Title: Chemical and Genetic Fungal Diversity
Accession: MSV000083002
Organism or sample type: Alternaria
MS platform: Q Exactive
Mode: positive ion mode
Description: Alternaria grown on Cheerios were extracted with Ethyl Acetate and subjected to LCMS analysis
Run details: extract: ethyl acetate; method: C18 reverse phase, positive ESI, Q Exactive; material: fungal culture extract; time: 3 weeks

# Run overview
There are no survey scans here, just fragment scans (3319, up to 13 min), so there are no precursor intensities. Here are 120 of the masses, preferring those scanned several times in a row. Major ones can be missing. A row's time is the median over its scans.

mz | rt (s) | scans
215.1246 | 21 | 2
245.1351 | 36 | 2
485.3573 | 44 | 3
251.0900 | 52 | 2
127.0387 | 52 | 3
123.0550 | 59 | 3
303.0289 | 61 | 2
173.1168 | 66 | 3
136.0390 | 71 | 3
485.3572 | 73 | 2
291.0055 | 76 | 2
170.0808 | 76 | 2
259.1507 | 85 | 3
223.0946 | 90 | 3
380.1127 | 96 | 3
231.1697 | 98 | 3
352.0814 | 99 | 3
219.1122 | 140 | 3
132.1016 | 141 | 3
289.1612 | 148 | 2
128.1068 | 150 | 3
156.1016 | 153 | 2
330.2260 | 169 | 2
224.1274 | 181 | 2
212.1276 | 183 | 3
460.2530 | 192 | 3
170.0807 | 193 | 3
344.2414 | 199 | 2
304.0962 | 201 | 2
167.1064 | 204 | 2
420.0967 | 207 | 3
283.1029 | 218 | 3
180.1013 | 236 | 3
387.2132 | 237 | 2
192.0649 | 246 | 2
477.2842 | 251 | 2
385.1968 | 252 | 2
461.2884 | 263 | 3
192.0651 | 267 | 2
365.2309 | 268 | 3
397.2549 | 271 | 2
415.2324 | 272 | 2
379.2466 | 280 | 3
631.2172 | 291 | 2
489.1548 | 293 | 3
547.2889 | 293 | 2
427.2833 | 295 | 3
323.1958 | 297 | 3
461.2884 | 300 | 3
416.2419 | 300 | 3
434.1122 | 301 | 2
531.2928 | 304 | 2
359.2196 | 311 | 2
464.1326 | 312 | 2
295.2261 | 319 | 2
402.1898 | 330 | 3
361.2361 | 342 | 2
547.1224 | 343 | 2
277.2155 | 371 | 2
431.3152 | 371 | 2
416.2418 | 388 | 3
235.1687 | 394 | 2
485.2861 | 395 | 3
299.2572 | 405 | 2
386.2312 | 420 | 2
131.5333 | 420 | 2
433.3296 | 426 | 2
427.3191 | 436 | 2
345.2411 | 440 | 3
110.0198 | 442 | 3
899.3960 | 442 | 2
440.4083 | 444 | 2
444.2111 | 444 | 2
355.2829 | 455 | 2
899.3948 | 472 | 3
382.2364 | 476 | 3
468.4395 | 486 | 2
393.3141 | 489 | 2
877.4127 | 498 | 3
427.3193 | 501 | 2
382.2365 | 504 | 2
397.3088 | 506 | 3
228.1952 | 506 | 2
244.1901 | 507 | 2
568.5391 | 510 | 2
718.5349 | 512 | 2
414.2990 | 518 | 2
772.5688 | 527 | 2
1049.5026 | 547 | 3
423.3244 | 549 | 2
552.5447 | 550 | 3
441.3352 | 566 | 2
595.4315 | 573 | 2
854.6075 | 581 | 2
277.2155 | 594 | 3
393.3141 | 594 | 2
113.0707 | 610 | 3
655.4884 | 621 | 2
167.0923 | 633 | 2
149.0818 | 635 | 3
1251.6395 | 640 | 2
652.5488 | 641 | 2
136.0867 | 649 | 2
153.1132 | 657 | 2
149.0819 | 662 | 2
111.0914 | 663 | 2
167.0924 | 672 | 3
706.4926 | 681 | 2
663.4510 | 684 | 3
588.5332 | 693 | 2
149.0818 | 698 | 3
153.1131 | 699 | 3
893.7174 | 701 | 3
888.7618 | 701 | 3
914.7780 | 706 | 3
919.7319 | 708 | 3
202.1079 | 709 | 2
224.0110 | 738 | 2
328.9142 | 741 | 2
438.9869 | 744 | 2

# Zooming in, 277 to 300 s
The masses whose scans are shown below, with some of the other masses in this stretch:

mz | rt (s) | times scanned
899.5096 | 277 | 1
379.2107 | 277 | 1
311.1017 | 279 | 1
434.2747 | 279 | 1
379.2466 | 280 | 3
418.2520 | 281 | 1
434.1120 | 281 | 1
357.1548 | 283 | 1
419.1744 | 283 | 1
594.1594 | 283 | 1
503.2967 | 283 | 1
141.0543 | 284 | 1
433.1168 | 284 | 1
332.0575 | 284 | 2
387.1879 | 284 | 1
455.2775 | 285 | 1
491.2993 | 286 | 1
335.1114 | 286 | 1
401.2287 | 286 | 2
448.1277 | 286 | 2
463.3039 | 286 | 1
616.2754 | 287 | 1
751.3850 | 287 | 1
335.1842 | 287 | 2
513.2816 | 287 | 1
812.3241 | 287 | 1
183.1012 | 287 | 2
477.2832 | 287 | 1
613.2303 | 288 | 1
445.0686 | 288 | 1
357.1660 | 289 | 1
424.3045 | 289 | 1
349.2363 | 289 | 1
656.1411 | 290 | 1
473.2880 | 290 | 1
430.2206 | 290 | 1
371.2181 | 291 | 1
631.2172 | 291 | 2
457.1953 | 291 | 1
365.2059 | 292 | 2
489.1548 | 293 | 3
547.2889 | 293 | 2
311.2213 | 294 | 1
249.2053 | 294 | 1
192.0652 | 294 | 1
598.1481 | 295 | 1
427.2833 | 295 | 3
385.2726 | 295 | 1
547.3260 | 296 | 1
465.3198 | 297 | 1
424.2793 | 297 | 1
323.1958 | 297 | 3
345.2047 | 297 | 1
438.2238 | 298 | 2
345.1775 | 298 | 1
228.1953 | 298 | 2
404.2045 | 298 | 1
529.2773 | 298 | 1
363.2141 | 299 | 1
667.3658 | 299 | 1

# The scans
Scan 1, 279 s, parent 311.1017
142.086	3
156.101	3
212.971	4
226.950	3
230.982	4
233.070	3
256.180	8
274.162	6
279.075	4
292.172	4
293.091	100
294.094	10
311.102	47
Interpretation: Ion C17H15N2O4+, likely [M+H]+ of C17H14N2O4; structure open.
Assigned peaks: 279.075 C16H11N2O3+ (loss of CH4O); 293.091 C17H13N2O3+ (loss of H2O); 311.102 C17H15N2O4+ (precursor)
Possible structures for C17H14N2O4 [M+H]+ (probability): 41% COc1cc(C=Cc2nc3c(C(=O)O)cccc3[nH]2)ccc1O; 59% something else

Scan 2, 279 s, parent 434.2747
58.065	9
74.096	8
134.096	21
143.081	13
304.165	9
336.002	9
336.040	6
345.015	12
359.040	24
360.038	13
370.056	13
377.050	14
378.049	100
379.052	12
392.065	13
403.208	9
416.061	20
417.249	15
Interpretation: Ion C22H36N5O4+, likely [M+NH4]+ of C22H32N4O4; structure open. Some main peaks are unassigned, so the spectrum may be mixed.

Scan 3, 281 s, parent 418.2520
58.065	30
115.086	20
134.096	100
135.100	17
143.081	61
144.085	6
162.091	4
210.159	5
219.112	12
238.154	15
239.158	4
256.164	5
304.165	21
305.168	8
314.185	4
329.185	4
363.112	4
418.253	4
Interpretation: Tentative composition C22H33N4O4+. What was isolated is the M+1 isotope of that ion.

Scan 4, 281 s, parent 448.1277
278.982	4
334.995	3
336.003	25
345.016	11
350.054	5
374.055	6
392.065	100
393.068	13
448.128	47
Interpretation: Reads as metal adduct ion.

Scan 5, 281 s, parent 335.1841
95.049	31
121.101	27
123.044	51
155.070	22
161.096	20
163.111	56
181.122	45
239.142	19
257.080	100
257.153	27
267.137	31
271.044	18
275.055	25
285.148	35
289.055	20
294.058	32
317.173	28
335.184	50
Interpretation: Ion C19H27O5+, likely [M+H]+ of C19H26O5; structure open.
Assigned peaks: 95.049 C6H7O+; 121.101 C9H13+; 123.044 C7H7O2+; 155.070 C8H11O3+; 161.096 C11H13O+; 163.111 C11H15O+; 181.122 C11H17O2+; 239.142 C17H19O+; 257.153 C17H21O2+ (loss of C2H6O3); 267.137 C18H19O2+; 285.148 C18H21O3+; 317.173 C19H25O4+ (loss of H2O); 335.184 C19H27O5+ (precursor)

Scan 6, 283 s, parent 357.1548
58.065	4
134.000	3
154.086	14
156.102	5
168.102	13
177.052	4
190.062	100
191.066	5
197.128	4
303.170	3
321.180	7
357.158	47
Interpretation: Fragments with one fitting formula: 156.102 C8H14NO2+, 154.086 C8H12NO2+.

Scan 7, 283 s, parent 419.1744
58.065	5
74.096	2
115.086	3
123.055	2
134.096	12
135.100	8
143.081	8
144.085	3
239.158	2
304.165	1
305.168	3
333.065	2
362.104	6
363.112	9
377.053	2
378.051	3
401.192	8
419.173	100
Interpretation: Mass differences fit C4H8 to 363.112. Fragments with one fitting formula: 143.081 C6H11N2O2+, 134.096 C9H12N+, 123.055 C6H7N2O+, 115.086 C5H11N2O+, 74.096 C4H12N+, 58.065 C3H8N+.

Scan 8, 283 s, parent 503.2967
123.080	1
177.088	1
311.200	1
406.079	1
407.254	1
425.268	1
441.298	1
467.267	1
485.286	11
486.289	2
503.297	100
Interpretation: Ion C27H44NaO7+, likely [M+Na]+ of C27H44O7; structure open. Class: Steroids and steroid derivatives.
Assigned peaks: 123.080 C8H11O+; 177.088 C9H14NaO2+; 425.268 C27H37O4+; 441.298 C26H42NaO4+ (loss of CH2O3); 485.286 C27H42NaO6+ (loss of H2O); 503.297 C27H44NaO7+ (precursor)
Possible structures for C27H44O7 [M+Na]+ (probability): 16% 25S-Inokosterone, CC(CO)CCC(O)C(C)(O)C1CCC2(O)C3=CC(=O)C4CC(O)C(O)CC4(C)C3CCC12C; 12% Ecdysterone, CC(C)(O)CCC(O)C(C)(O)C1CCC2(O)C3=CC(=O)C4CC(O)C(O)CC4(C)C3CCC12C; 7% Ajugasterone C, CC(C)CCC(O)C(C)(O)C1CCC2(O)C3=CC(=O)C4CC(O)C(O)CC4(C)C3C(O)CC12C; 65% something else

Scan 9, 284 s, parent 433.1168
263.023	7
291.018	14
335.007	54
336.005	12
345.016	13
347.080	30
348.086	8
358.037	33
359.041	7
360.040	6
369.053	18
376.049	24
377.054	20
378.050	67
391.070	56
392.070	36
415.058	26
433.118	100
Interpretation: Mass differences fit C3H6 to 391.070, C4H8 to 377.054.

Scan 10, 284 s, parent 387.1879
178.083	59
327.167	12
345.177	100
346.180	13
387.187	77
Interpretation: Mass differences fit C2H2O to 345.177, C2H4O2 to 327.167.

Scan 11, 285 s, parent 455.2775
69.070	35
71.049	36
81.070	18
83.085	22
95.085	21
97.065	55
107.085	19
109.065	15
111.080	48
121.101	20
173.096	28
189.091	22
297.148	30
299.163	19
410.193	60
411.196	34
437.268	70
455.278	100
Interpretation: Composition C28H39O5+; not identified further.
Assigned peaks: 69.070 C5H9+; 71.049 C4H7O+; 81.070 C6H9+; 83.085 C6H11+; 95.085 C7H11+; 97.065 C6H9O+; 107.085 C8H11+; 109.065 C7H9O+; 111.080 C7H11O+; 121.101 C9H13+; 173.096 C12H13O+; 189.091 C12H13O2+; 297.148 C19H21O3+; 299.163 C19H23O3+; 437.268 C28H37O4+ (loss of H2O); 455.278 C28H39O5+ (precursor)

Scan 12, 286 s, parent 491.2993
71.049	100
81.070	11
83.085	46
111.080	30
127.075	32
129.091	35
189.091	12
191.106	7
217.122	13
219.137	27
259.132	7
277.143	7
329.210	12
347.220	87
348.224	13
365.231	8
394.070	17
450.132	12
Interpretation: Tentative composition C28H43O7+.
Assigned peaks: 71.049 C4H7O+; 81.070 C6H9+; 83.085 C6H11+; 111.080 C7H11O+; 127.075 C7H11O2+; 129.091 C7H13O2+; 189.091 C12H13O2+; 191.106 C12H15O2+; 217.122 C14H17O2+; 219.137 C14H19O2+; 259.132 C16H19O3+; 277.143 C16H21O4+; 329.210 C21H29O3+; 347.220 C21H31O4+; 365.231 C21H33O5+

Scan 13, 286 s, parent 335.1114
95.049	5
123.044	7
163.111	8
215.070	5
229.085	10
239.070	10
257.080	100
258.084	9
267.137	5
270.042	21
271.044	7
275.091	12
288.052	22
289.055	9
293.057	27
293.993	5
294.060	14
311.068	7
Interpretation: Ion C17H19O7+, likely [M+H]+ of C17H18O7; structure open.
Assigned peaks: 95.049 C6H7O+; 123.044 C7H7O2+; 163.111 C11H15O+; 215.070 C13H11O3+; 229.085 C14H13O3+; 239.070 C15H11O3+; 257.080 C15H13O4+ (loss of C2H6O3); 275.091 C15H15O5+ (loss of C2H4O2)

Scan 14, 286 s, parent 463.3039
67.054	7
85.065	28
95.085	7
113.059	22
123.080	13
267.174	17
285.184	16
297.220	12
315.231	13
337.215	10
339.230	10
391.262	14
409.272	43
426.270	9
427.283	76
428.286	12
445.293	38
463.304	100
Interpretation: Composition C27H43O6+; not identified further. Class: Steroids and steroid derivatives.
Assigned peaks: 67.054 C5H7+; 85.065 C5H9O+; 95.085 C7H11+; 113.059 C6H9O2+; 123.080 C8H11O+; 285.184 C19H25O2+; 297.220 C21H29O+; 315.231 C21H31O2+; 391.262 C27H35O2+; 409.272 C27H37O3+ (loss of 3 H2O); 427.283 C27H39O4+ (loss of 2 H2O); 445.293 C27H41O5+ (loss of H2O); 463.304 C27H43O6+ (precursor)

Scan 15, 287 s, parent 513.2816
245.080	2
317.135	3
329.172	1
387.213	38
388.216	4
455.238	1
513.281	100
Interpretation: Ion C28H42NaO7+, likely [M+Na]+ of C28H42O7; structure open.
Assigned peaks: 245.080 C14H13O4+; 317.135 C16H22NaO5+; 387.213 C21H32NaO5+; 513.281 C28H42NaO7+ (precursor)

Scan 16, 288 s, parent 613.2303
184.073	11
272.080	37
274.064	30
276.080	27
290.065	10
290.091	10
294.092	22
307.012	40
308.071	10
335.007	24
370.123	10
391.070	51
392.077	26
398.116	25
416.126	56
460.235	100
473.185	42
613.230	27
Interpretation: Not annotated.

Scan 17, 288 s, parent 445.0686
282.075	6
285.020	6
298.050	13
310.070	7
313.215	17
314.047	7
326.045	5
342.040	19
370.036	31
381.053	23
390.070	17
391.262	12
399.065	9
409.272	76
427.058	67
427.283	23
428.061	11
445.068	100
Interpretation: Tentative composition C20H17N2O8S+.

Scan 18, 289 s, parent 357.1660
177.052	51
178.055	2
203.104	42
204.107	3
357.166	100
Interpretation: Appears at about the same time as scan 5, and the two masses fit one molecule, C19H26O5, as [M+H]+ there and [M+Na]+ here. That would make the ion C19H26NaO5+.
Assigned peaks: 177.052 C8H10NaO3+; 203.104 C11H16NaO2+; 357.166 C19H26NaO5+ (precursor)

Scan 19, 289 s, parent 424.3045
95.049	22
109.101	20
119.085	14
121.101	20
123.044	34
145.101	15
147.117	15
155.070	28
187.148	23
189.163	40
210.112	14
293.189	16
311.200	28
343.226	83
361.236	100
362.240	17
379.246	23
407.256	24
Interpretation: Ion C24H42NO5+, likely [M+NH4]+ of C24H38O5; structure open. Class: Prenol lipids.
Assigned peaks: 95.049 C6H7O+; 109.101 C8H13+; 119.085 C9H11+; 121.101 C9H13+; 123.044 C7H7O2+; 145.101 C11H13+; 147.117 C11H15+; 155.070 C8H11O3+; 187.148 C14H19+; 189.163 C14H21+; 210.112 C11H16NO3+; 293.189 C21H25O+; 311.200 C21H27O2+; 343.226 C22H31O3+; 361.236 C22H33O4+; 379.246 C22H35O5+ (loss of C2H7N)

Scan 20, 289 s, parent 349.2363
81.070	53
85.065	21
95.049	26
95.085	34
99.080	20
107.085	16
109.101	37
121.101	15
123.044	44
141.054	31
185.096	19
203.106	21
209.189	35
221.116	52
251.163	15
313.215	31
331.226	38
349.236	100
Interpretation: Composition C21H33O4+; not identified further. Class: Prenol lipids.
Assigned peaks: 81.070 C6H9+; 85.065 C5H9O+; 95.049 C6H7O+; 95.085 C7H11+; 99.080 C6H11O+; 107.085 C8H11+; 109.101 C8H13+; 121.101 C9H13+; 123.044 C7H7O2+; 141.054 C7H9O3+; 185.096 C13H13O+; 203.106 C13H15O2+; 209.189 C14H25O+; 221.116 C13H17O3+; 251.163 C15H23O3+ (loss of C6H10O); 313.215 C21H29O2+ (loss of 2 H2O); 331.226 C21H31O3+ (loss of H2O); 349.236 C21H33O4+ (precursor)

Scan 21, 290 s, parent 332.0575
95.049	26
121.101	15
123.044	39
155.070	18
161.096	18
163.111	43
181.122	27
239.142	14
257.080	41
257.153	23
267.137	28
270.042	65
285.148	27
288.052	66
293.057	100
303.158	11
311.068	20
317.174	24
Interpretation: Fragments with one fitting formula: 123.044 C7H7O2+, 121.101 C9H13+, 95.049 C6H7O+.

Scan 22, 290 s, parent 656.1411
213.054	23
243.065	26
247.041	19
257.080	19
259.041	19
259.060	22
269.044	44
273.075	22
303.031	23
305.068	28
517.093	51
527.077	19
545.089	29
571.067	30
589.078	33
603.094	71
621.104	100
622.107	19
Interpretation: Tentative composition C31H30NO13S+.
Assigned peaks: 213.054 C13H9O3+; 243.065 C14H11O4+; 257.080 C15H13O4+; 259.060 C14H11O5+; 269.044 C15H9O5+; 273.075 C15H13O5+; 305.068 C12H17O7S+; 517.093 C28H21O8S+; 527.077 C29H19O8S+; 545.089 C29H21O9S+; 571.067 C30H19O10S+; 589.078 C30H21O11S+; 603.094 C31H23O11S+ (loss of 2 H2O + NH3); 621.104 C31H25O12S+ (loss of H2O + NH3)

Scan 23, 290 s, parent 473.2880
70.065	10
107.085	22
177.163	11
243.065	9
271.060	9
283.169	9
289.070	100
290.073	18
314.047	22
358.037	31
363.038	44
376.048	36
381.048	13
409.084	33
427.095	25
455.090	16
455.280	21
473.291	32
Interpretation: Fragments with one fitting formula: 107.085 C8H11+, 70.065 C4H8N+.

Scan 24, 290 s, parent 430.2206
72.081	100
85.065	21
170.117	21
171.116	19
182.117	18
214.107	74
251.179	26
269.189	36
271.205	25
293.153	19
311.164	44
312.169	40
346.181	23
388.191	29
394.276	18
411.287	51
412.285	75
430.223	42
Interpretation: Tentative composition C24H32NO6+. A better scan would help confirm this.
Assigned peaks: 72.081 C4H10N+; 85.065 C5H9O+; 170.117 C9H16NO2+; 171.116 C13H15+; 182.117 C10H16NO2+; 214.107 C10H16NO4+; 251.179 C19H23+; 269.189 C19H25O+; 271.205 C19H27O+; 293.153 C20H21O2+; 311.164 C20H23O3+; 430.223 C24H32NO6+ (precursor)

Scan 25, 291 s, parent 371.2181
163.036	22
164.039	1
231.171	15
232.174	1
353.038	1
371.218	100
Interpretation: Ion C21H32NaO4+, likely [M+Na]+ of C21H32O4; structure open.
Assigned peaks: 163.036 C7H8NaO3+; 231.171 C14H24NaO+; 371.218 C21H32NaO4+ (precursor)
Possible structures for C21H32O4 [M+Na]+ (probability): 4% ACTG toxin B, CC(C)=CCC=C(C)C1CCC(C)(O)C1CC1=C(O)CCC(O)C1=O; 4% CC(C)=CCCC(C)C1(O)CCC2(C)OC3=C(CC21)C(=O)C(O)CC3; 4% Tricycloalternarene I, CC(C)=CCCC(C)(O)C1CCC2(C)OC3=C(CC12)C(=O)C(O)CC3; 88% something else

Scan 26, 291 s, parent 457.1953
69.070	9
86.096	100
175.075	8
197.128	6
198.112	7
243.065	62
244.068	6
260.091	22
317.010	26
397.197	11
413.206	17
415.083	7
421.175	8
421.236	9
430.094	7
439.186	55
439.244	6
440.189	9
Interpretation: Tentative composition C24H29N2O7+.
Assigned peaks: 69.070 C5H9+; 86.096 C5H12N+; 175.075 C11H11O2+; 197.128 C10H17N2O2+; 198.112 C10H16NO3+; 243.065 C14H11O4+; 260.091 C14H14NO4+; 413.206 C23H29N2O5+ (loss of CO2); 421.175 C24H25N2O5+ (loss of 2 H2O); 439.186 C24H27N2O6+ (loss of H2O)

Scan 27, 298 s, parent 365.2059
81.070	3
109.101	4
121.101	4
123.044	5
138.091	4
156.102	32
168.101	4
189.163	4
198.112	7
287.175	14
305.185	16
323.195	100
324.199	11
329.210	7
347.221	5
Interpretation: Tentative composition C19H29N2O5+.
Assigned peaks: 123.044 C7H7O2+; 156.102 C8H14NO2+; 189.163 C14H21+; 198.112 C10H16NO3+; 287.175 C17H23N2O2+ (loss of C2H6O3); 305.185 C17H25N2O3+ (loss of C2H4O2); 323.195 C17H27N2O4+ (loss of C2H2O)

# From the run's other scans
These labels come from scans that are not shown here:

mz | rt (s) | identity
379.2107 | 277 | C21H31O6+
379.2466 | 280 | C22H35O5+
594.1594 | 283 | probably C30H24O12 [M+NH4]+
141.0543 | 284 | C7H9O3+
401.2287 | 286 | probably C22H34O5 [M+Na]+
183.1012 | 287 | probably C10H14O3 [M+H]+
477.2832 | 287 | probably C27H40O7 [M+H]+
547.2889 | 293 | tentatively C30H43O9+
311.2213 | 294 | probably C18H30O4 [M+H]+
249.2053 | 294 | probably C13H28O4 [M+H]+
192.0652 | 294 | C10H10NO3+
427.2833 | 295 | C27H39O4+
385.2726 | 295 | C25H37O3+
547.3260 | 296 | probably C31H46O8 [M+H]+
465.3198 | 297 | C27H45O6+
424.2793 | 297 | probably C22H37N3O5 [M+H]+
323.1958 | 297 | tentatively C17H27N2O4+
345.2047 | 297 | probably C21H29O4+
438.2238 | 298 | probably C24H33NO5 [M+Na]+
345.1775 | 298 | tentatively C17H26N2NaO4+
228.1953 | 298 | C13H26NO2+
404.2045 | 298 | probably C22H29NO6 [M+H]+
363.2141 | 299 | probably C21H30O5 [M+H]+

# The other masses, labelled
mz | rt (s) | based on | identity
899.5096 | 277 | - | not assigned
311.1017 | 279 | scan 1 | probably C17H14N2O4 [M+H]+
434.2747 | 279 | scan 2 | probably C22H32N4O4 [M+NH4]+ (the spectrum may be mixed)
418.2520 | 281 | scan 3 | perhaps an isotope peak of C22H33N4O4+
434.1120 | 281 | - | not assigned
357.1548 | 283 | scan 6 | not assigned
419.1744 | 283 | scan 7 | not assigned
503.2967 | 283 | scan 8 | probably C27H44O7 [M+Na]+
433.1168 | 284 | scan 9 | not assigned
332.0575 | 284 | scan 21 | not assigned
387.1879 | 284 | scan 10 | not assigned
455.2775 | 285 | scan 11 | C28H39O5+
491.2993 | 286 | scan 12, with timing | probably [M+H]+ of the molecule that gives 513.2816 (C28H42O7)
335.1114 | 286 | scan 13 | probably C17H18O7 [M+H]+
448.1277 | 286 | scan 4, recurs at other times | probably a metal adduct ion (perhaps background, or a peak's tail)
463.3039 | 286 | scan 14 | C27H43O6+
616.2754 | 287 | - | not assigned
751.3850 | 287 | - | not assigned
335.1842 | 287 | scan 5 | probably C19H26O5 [M+H]+
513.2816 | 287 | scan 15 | probably C28H42O7 [M+Na]+
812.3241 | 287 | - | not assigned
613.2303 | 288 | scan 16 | not assigned
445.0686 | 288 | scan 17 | tentatively C20H17N2O8S+
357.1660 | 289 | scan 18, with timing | probably [M+Na]+ of the molecule that gives 335.1842 (C19H26O5)
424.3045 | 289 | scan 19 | probably C24H38O5 [M+NH4]+
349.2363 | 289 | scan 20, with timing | probably [M+H]+ of the molecule that gives 371.2181 (C21H32O4)
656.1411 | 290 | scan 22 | tentatively C31H30NO13S+
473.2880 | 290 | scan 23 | not assigned
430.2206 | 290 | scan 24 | tentatively C24H32NO6+
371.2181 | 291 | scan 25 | probably C21H32O4 [M+Na]+
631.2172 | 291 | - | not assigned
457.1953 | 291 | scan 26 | tentatively C24H29N2O7+
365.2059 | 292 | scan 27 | tentatively C19H29N2O5+
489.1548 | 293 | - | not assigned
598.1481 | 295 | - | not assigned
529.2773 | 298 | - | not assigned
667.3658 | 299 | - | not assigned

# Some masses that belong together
- At 287 s, 2 masses probably come from one molecule, C19H26O5: 335.1842 [M+H]+ and 357.1660 [M+Na]+.
- At 287 s, 2 masses probably come from one molecule, C28H42O7: 513.2816 [M+Na]+ and 491.2993 [M+H]+.
- At 291 s, 2 masses probably come from one molecule, C21H32O4: 371.2181 [M+Na]+ and 349.2363 [M+H]+.